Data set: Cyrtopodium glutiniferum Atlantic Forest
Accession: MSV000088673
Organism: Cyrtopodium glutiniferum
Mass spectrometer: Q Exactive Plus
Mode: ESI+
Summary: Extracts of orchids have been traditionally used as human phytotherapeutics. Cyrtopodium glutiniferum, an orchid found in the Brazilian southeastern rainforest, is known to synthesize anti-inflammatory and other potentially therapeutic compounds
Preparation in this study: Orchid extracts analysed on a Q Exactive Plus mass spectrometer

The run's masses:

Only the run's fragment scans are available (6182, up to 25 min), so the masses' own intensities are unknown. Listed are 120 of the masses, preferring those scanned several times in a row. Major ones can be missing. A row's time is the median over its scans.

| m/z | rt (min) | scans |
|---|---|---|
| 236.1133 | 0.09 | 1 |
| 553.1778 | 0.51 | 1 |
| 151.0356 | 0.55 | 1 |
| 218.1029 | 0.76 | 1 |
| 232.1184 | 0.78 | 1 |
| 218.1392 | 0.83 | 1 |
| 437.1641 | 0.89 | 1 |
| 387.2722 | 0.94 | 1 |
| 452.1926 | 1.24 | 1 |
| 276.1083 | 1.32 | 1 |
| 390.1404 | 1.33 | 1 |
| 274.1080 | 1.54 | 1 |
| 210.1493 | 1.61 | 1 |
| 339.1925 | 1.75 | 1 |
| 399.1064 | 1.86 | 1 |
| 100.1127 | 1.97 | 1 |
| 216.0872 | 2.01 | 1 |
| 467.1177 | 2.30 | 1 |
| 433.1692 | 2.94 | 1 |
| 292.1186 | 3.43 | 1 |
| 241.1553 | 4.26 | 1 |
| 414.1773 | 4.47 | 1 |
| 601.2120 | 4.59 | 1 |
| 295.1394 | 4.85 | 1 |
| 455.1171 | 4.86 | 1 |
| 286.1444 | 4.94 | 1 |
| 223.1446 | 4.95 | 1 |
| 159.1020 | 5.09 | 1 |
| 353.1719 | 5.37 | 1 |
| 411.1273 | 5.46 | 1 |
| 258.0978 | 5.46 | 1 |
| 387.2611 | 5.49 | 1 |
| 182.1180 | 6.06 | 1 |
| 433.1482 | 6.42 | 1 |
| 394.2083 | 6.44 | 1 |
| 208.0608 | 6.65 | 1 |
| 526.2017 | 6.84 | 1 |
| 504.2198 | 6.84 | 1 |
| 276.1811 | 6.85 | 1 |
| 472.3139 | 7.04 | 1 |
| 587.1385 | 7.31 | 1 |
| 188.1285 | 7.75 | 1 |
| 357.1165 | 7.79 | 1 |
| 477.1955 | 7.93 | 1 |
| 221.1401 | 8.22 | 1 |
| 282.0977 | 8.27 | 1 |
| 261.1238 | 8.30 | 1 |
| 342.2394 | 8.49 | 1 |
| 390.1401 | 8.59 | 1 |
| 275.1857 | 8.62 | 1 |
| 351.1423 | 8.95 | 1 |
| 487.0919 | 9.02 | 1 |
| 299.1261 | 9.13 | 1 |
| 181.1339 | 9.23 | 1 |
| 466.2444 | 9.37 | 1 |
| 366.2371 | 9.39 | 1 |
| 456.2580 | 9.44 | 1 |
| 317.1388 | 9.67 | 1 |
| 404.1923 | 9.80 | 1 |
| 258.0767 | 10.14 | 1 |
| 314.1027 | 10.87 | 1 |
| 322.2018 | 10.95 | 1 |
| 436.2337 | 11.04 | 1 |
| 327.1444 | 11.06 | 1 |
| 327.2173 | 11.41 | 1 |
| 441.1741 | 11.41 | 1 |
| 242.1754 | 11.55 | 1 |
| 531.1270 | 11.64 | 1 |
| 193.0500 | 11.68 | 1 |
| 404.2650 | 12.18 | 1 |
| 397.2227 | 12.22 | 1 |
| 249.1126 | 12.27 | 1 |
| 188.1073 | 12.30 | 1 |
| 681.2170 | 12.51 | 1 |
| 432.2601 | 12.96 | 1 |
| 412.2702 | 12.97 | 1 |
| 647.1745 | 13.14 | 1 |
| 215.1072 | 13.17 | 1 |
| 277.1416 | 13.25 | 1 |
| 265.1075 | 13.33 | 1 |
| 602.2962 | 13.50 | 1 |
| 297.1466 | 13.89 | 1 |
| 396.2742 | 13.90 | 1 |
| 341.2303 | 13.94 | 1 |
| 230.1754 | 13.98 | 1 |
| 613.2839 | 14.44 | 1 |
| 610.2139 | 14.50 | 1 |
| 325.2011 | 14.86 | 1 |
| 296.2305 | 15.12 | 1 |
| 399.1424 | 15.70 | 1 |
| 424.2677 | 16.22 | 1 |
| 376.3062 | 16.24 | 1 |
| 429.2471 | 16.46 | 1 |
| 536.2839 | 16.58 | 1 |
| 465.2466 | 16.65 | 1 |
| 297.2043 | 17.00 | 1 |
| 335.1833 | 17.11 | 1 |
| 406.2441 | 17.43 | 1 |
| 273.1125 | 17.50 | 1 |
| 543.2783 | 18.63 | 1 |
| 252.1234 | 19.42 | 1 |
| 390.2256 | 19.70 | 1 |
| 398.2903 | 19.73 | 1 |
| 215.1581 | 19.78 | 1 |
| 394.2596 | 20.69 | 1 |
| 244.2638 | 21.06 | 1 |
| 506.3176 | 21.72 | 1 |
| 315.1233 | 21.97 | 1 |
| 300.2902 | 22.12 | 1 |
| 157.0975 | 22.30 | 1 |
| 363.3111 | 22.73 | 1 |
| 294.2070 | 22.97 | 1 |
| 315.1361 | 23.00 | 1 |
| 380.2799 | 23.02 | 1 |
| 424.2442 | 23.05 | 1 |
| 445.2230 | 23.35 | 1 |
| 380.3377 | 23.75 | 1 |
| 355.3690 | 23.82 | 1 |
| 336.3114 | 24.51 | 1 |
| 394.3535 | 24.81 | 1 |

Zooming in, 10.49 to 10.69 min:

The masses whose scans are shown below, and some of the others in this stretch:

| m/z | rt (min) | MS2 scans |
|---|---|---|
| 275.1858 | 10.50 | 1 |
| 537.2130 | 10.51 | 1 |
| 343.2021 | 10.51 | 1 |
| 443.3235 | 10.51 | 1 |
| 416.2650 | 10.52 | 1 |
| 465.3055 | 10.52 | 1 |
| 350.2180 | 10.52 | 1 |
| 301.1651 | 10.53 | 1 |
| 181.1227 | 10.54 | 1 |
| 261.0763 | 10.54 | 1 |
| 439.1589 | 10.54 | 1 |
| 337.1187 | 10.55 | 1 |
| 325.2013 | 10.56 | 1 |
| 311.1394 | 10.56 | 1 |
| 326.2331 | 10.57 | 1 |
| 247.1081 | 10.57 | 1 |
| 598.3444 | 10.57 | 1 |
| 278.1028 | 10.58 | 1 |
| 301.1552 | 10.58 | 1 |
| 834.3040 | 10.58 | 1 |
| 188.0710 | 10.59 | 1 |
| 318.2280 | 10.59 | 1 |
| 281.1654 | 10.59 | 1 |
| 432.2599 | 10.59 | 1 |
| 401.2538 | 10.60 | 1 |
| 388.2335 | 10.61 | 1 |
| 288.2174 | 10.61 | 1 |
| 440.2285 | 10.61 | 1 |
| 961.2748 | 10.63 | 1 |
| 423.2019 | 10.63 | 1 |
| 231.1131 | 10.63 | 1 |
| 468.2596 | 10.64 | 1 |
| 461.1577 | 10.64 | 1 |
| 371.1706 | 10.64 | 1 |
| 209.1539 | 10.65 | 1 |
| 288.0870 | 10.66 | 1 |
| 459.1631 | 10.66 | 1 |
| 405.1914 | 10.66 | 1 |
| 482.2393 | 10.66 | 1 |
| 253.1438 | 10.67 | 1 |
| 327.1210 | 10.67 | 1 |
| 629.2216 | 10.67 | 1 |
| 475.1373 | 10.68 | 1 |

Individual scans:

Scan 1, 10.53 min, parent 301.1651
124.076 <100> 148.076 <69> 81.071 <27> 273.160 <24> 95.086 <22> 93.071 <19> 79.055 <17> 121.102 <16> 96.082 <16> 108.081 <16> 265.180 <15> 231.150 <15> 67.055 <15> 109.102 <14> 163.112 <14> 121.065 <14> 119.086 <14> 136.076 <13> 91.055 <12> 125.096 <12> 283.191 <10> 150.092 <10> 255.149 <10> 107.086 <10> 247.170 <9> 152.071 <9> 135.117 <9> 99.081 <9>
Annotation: Losses from the precursor: C6H12O6 to 121.102. Fragments with one fitting formula: 150.092 C9H12NO+, 148.076 C9H10NO+, 136.076 C8H10NO+, 125.096 C8H13O+, 124.076 C7H10NO+, 121.102 C9H13+, 121.065 C8H9O+, 119.086 C9H11+, 109.102 C8H13+, 108.081 C7H10N+, 107.086 C8H11+, 99.081 C6H11O+, 96.082 C6H10N+, 95.086 C7H11+, 93.071 C7H9+, 91.055 C7H7+, 81.071 C6H9+, 67.055 C5H7+.

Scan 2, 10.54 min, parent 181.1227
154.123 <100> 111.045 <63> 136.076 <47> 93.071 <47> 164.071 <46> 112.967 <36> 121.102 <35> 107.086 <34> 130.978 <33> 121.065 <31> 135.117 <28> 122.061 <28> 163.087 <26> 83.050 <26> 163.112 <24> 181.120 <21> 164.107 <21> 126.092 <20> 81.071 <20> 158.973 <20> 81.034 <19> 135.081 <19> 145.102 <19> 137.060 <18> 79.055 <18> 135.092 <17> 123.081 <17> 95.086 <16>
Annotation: Ion formula C11H17O2+; adduct and structure open.
Fragment ions:
- 79.055: C6H7+
- 81.034: C5H5O+
- 81.071: C6H9+
- 83.050: C5H7O+ loss of C6H10O
- 93.071: C7H9+ loss of C4H8O2
- 95.086: C7H11+ loss of C4H6O2
- 107.086: C8H11+ loss of C3H6O2
- 111.045: C6H7O2+ loss of C5H10
- 121.065: C8H9O+ loss of C3H8O
- 121.102: C9H13+ loss of C2H4O2
- 123.081: C8H11O+ loss of C3H6O
- 135.081: C9H11O+ loss of C2H6O
- 135.117: C10H15+ loss of CH2O2
- 137.060: C8H9O2+ loss of C3H8
- 145.102: C11H13+ loss of 2 H2O
- 163.112: C11H15O+ loss of H2O

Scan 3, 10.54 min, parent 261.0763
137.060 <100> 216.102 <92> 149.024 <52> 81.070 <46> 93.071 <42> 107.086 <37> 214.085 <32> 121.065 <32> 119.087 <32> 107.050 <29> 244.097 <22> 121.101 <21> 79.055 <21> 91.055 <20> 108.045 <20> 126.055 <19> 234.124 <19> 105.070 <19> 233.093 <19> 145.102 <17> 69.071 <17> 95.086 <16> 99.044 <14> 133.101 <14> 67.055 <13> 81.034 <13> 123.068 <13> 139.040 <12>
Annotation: Ion formula C14H13O5+; adduct and structure open. Another ion of the same compound would help confirm this.

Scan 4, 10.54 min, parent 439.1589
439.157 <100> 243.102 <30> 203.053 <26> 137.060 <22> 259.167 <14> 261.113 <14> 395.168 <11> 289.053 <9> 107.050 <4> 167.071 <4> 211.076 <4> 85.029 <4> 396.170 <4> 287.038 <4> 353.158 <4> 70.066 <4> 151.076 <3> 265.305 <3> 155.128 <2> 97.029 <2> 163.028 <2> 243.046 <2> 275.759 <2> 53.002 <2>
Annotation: Fragments with one fitting formula: 107.050 C7H7O+, 97.029 C5H5O2+, 85.029 C4H5O2+, 70.066 C4H8N+.

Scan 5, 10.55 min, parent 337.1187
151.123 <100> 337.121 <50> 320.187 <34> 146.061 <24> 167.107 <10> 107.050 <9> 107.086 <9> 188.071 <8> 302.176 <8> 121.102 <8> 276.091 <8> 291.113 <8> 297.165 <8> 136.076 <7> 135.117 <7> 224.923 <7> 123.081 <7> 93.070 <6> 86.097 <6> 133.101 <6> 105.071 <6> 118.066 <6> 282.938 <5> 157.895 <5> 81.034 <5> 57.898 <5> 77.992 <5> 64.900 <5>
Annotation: Best ion formula, uncertain: C19H17N2O4+.

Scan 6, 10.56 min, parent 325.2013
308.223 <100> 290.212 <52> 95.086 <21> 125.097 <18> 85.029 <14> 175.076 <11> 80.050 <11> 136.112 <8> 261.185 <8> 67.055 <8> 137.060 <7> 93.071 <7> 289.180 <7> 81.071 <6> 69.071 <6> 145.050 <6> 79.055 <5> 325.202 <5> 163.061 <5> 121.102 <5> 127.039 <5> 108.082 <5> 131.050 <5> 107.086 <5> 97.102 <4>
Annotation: Ion formula C18H29O5+; adduct and structure open. This scan alone may not settle the call. Some main peaks are unassigned, so the spectrum may be mixed.

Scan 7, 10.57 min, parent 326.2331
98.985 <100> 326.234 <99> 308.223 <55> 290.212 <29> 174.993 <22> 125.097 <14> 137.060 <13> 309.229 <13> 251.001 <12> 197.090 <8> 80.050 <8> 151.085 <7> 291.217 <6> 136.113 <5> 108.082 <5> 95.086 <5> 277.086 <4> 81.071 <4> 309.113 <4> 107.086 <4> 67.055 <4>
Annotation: C18H32NO4+; most likely C18H31NO4 as [M+H]+. No structure assigned.

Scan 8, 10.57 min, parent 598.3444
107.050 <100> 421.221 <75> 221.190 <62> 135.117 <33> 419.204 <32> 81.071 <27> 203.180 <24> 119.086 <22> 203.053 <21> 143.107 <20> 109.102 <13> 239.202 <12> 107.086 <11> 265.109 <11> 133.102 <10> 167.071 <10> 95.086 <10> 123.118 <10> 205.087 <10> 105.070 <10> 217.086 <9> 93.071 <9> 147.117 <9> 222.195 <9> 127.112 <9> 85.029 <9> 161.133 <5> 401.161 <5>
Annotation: C27H52NO13+; most likely C27H48O13 as [M+NH4]+. No structure assigned.
Fragment ions:
- 81.071: C6H9+
- 85.029: C4H5O2+
- 93.071: C7H9+
- 95.086: C7H11+
- 105.070: C8H9+
- 107.050: C7H7O+
- 107.086: C8H11+
- 109.102: C8H13+
- 119.086: C9H11+
- 123.118: C9H15+
- 127.112: C8H15O+
- 133.102: C10H13+
- 135.117: C10H15+
- 143.107: C8H15O2+
- 147.117: C11H15+
- 161.133: C12H17+
- 167.071: C9H11O3+
- 203.180: C15H23+
- 205.087: C12H13O3+
- 217.086: C13H13O3+
- 221.190: C15H25O+
- 239.202: C15H27O2+
- 265.109: C14H17O5+

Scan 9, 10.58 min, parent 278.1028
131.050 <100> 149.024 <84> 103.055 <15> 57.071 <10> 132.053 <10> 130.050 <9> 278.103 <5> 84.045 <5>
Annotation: Ion formula C14H16NO5+; adduct and structure open.
Fragment ions:
- 57.071: C4H9+
- 84.045: C4H6NO+
- 103.055: C8H7+
- 130.050: C5H8NO3+
- 131.050: C9H7O+
- 149.024: C8H5O3+
- 278.103: C14H16NO5+ (precursor)

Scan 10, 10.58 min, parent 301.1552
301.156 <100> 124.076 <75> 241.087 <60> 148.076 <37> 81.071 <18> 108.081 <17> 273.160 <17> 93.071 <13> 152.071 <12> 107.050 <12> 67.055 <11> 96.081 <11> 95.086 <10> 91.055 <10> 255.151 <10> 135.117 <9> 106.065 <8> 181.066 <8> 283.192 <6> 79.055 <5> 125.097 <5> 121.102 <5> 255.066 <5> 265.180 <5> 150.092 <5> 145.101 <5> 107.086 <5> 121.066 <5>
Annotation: Ion formula C17H21N2O3+; adduct and structure open.
Fragment ions:
- 67.055: C5H7+
- 79.055: C6H7+
- 81.071: C6H9+
- 91.055: C7H7+
- 93.071: C7H9+
- 95.086: C7H11+
- 96.081: C6H10N+
- 106.065: C7H8N+
- 107.050: C7H7O+
- 107.086: C8H11+
- 108.081: C7H10N+
- 121.066: C8H9O+
- 121.102: C9H13+
- 124.076: C7H10NO+
- 125.097: C8H13O+
- 135.117: C10H15+
- 145.101: C11H13+
- 148.076: C9H10NO+
- 150.092: C9H12NO+
- 152.071: C8H10NO2+
- 181.066: C13H9O+
- 241.087: C15H13O3+ loss of C2H8N2
- 255.151: C16H19N2O+ loss of CH2O2
- 273.160: C16H21N2O2+ loss of CO
- 301.156: C17H21N2O3+ (precursor)

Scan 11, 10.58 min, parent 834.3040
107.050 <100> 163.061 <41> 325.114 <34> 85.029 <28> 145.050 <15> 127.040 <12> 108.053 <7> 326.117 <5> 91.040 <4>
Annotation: Best ion formula, uncertain: C36H52NO21+.
Fragment ions:
- 85.029: C4H5O2+
- 91.040: C3H7O3+
- 107.050: C7H7O+
- 127.040: C6H7O3+
- 145.050: C6H9O4+
- 163.061: C6H11O5+
- 325.114: C12H21O10+

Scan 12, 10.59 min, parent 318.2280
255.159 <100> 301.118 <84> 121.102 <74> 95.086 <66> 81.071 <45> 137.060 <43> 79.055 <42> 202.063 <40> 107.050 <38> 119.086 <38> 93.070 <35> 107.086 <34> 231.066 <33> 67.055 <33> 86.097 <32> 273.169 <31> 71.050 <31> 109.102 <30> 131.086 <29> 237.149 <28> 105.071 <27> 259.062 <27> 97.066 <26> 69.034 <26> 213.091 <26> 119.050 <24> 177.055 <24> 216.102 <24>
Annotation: Best ion formula, uncertain: C16H32NO5+.
Fragment ions:
- 67.055: C5H7+
- 69.034: C4H5O+
- 71.050: C4H7O+
- 79.055: C6H7+
- 81.071: C6H9+
- 86.097: C5H12N+
- 93.070: C7H9+
- 95.086: C7H11+
- 97.066: C6H9O+
- 105.071: C8H9+
- 107.050: C7H7O+
- 107.086: C8H11+
- 109.102: C8H13+
- 119.050: C8H7O+
- 119.086: C9H11+
- 121.102: C9H13+
- 131.086: C10H11+
- 137.060: C8H9O2+
- 237.149: C14H21O3+

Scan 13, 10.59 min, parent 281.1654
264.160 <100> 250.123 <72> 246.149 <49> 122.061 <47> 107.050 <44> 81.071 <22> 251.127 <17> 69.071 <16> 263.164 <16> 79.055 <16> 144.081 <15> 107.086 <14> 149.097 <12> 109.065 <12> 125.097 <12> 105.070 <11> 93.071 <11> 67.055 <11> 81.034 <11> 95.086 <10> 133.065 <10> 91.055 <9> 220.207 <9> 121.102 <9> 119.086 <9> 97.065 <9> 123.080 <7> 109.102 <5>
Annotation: Losses from the precursor: CH5N to 250.123. Fragments with one fitting formula: 149.097 C10H13O+, 144.081 C10H10N+, 133.065 C9H9O+, 125.097 C8H13O+, 122.061 C7H8NO+, 121.102 C9H13+, 119.086 C9H11+, 109.102 C8H13+, 109.065 C7H9O+, 107.086 C8H11+, 107.050 C7H7O+, 105.070 C8H9+, 97.065 C6H9O+, 95.086 C7H11+, 93.071 C7H9+, 91.055 C7H7+, 81.071 C6H9+, 81.034 C5H5O+, 79.055 C6H7+, 67.055 C5H7+.

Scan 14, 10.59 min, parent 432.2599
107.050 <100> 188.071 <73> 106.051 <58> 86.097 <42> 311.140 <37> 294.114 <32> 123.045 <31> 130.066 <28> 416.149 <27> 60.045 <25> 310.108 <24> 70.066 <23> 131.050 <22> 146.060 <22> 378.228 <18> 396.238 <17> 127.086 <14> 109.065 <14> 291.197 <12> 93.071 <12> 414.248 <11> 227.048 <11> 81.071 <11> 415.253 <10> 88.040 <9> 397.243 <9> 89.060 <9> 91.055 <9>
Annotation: C21H38NO8+; most likely C21H37NO8 as [M+H]+. No structure assigned.
Fragment ions:
- 60.045: C2H6NO+
- 70.066: C4H8N+
- 81.071: C6H9+
- 86.097: C5H12N+
- 88.040: C3H6NO2+
- 89.060: C4H9O2+
- 91.055: C7H7+
- 93.071: C7H9+
- 106.051: C3H8NO3+
- 107.050: C7H7O+
- 109.065: C7H9O+
- 123.045: C7H7O2+
- 130.066: C9H8N+
- 131.050: C9H7O+
- 146.060: C9H8NO+
- 188.071: C11H10NO2+
- 291.197: C18H27O3+

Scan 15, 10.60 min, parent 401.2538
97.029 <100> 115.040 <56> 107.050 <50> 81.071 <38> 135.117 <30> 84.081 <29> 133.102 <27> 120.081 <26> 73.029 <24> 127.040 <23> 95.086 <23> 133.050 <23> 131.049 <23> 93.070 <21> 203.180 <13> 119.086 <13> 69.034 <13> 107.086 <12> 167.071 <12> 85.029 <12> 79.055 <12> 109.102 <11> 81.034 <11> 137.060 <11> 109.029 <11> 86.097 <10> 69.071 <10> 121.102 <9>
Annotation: Fragments with one fitting formula: 167.071 C9H11O3+, 135.117 C10H15+, 133.102 C10H13+, 131.049 C9H7O+, 127.040 C6H7O3+, 121.102 C9H13+, 120.081 C8H10N+, 119.086 C9H11+, 115.040 C5H7O3+, 109.102 C8H13+, 109.029 C6H5O2+, 107.086 C8H11+, 107.050 C7H7O+, 97.029 C5H5O2+, 95.086 C7H11+, 93.070 C7H9+, 86.097 C5H12N+, 85.029 C4H5O2+, 84.081 C5H10N+, 81.071 C6H9+, 81.034 C5H5O+, 79.055 C6H7+, 73.029 C3H5O2+, 69.071 C5H9+, 69.034 C4H5O+. Often a marker: 120.081 (phenylalanine immonium), 84.081 (lysine or pipecolate immonium); isomers are possible.

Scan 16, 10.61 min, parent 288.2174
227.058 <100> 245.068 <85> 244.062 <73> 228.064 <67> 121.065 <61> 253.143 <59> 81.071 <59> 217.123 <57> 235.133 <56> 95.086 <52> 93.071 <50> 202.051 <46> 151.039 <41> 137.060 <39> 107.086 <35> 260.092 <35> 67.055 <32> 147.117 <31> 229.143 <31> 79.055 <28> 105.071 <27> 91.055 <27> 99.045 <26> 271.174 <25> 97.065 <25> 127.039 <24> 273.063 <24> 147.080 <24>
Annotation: C15H30NO4+; most likely C15H26O4 as [M+NH4]+. No structure assigned.

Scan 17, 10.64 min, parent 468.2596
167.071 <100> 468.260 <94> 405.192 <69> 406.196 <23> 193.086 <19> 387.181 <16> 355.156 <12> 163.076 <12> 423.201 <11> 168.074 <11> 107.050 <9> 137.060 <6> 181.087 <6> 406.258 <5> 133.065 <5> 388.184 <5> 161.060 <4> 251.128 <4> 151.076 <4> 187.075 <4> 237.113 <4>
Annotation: C24H38NO8+; most likely C24H34O8 as [M+NH4]+. No structure assigned.
Fragment ions:
- 107.050: C7H7O+
- 133.065: C9H9O+
- 137.060: C8H9O2+
- 151.076: C9H11O2+
- 161.060: C10H9O2+
- 163.076: C10H11O2+
- 167.071: C9H11O3+
- 181.087: C10H13O3+
- 193.086: C11H13O3+
- 237.113: C13H17O4+
- 251.128: C14H19O4+
- 355.156: C21H23O5+
- 405.192: C22H29O7+
- 468.260: C24H38NO8+ (precursor)
Chance of each structure for C24H34O8 [M+NH4]+:
- COCC(Cc1cc(OC)c(O)c(OC)c1)C(COC)Cc1cc(OC)c(O)c(OC)c1 (in silico) 15%
- something else 85%

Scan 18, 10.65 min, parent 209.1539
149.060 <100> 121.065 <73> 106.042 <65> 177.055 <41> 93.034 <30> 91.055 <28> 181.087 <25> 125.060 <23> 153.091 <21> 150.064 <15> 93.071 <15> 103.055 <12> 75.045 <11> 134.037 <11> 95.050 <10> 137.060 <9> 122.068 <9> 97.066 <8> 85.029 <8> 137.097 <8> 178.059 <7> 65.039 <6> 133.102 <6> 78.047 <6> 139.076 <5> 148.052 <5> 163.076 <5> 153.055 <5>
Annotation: C13H21O2+; most likely C13H20O2 as [M+H]+. No structure assigned.
Fragment ions:
- 65.039: C5H5+
- 75.045: C3H7O2+
- 85.029: C4H5O2+
- 91.055: C7H7+
- 93.034: C6H5O+
- 93.071: C7H9+
- 95.050: C6H7O+
- 97.066: C6H9O+
- 103.055: C8H7+
- 106.042: C7H6O+•
- 121.065: C8H9O+ loss of C5H12O
- 125.060: C7H9O2+ loss of C6H12
- 133.102: C10H13+ loss of C3H8O2
- 137.060: C8H9O2+ loss of C5H12
- 137.097: C9H13O+ loss of C4H8O
- 139.076: C8H11O2+ loss of C5H10
- 153.091: C9H13O2+ loss of C4H8

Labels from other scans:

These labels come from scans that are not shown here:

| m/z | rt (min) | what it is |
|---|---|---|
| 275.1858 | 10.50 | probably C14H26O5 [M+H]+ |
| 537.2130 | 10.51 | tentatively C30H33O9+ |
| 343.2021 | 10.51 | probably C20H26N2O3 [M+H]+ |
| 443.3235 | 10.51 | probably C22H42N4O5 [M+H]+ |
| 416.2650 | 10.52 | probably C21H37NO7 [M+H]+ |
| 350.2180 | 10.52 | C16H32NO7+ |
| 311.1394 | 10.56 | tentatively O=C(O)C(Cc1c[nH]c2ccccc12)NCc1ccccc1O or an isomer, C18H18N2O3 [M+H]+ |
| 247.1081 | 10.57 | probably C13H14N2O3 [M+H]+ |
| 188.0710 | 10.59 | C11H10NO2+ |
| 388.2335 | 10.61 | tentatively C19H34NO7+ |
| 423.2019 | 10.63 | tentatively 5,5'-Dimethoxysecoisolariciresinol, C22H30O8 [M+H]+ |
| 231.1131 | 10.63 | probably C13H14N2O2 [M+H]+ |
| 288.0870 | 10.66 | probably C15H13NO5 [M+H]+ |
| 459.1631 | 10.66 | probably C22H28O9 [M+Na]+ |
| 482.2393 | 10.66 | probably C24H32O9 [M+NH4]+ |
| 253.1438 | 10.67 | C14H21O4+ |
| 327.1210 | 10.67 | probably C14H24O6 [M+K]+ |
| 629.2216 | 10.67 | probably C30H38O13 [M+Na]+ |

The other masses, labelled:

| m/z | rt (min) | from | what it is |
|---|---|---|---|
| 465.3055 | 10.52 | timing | probably [M+Na]+ of the molecule that gives 443.3235 (C22H42N4O5) |
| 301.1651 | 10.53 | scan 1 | unknown |
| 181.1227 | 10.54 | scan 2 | C11H17O2+ |
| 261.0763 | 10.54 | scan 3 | probably C14H13O5+ |
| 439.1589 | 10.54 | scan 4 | unknown |
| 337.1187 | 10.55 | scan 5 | tentatively C19H17N2O4+ |
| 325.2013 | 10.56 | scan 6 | probably C18H29O5+ (the spectrum may be mixed) |
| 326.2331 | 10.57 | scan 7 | probably C18H31NO4 [M+H]+ |
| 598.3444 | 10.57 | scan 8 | probably C27H48O13 [M+NH4]+ |
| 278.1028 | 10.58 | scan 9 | C14H16NO5+ |
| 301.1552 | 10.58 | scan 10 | C17H21N2O3+ |
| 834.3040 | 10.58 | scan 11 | tentatively C36H52NO21+ |
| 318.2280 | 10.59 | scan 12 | tentatively C16H32NO5+ |
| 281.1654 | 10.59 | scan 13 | unknown |
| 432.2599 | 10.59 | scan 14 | probably C21H37NO8 [M+H]+ |
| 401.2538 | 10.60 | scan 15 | unknown |
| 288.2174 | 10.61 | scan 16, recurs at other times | probably C15H26O4 [M+NH4]+ (perhaps background, or a peak's tail) |
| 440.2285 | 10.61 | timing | probably [M+NH4]+ of the molecule that gives 423.2019 (tentatively 5,5'-Dimethoxysecoisolariciresinol) |
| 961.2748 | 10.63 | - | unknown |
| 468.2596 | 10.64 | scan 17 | probably C24H34O8 [M+NH4]+ |
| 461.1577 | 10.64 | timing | probably [M+K]+ of the molecule that gives 423.2019 (tentatively 5,5'-Dimethoxysecoisolariciresinol) |
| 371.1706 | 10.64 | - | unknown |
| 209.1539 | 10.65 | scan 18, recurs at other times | probably C13H20O2 [M+H]+ (perhaps background, or a peak's tail) |
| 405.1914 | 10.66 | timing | probably [M+H-H2O]+ of the molecule that gives 423.2019 (tentatively 5,5'-Dimethoxysecoisolariciresinol) |
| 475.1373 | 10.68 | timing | probably [M+K]+ of the molecule that gives 459.1631 (C22H28O9) |

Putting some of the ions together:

- At 10.51 min, 2 masses probably come from one molecule, C22H42N4O5: 443.3235 [M+H]+ and 465.3055 [M+Na]+.
- At 10.63 min, 4 masses probably come from one molecule, tentatively 5,5'-Dimethoxysecoisolariciresinol (C22H30O8): 423.2019 [M+H]+, 440.2285 [M+NH4]+, 461.1577 [M+K]+ and 405.1914 [M+H-H2O]+.
- At 10.66 min, 2 masses probably come from one molecule, C22H28O9: 459.1631 [M+Na]+ and 475.1373 [M+K]+.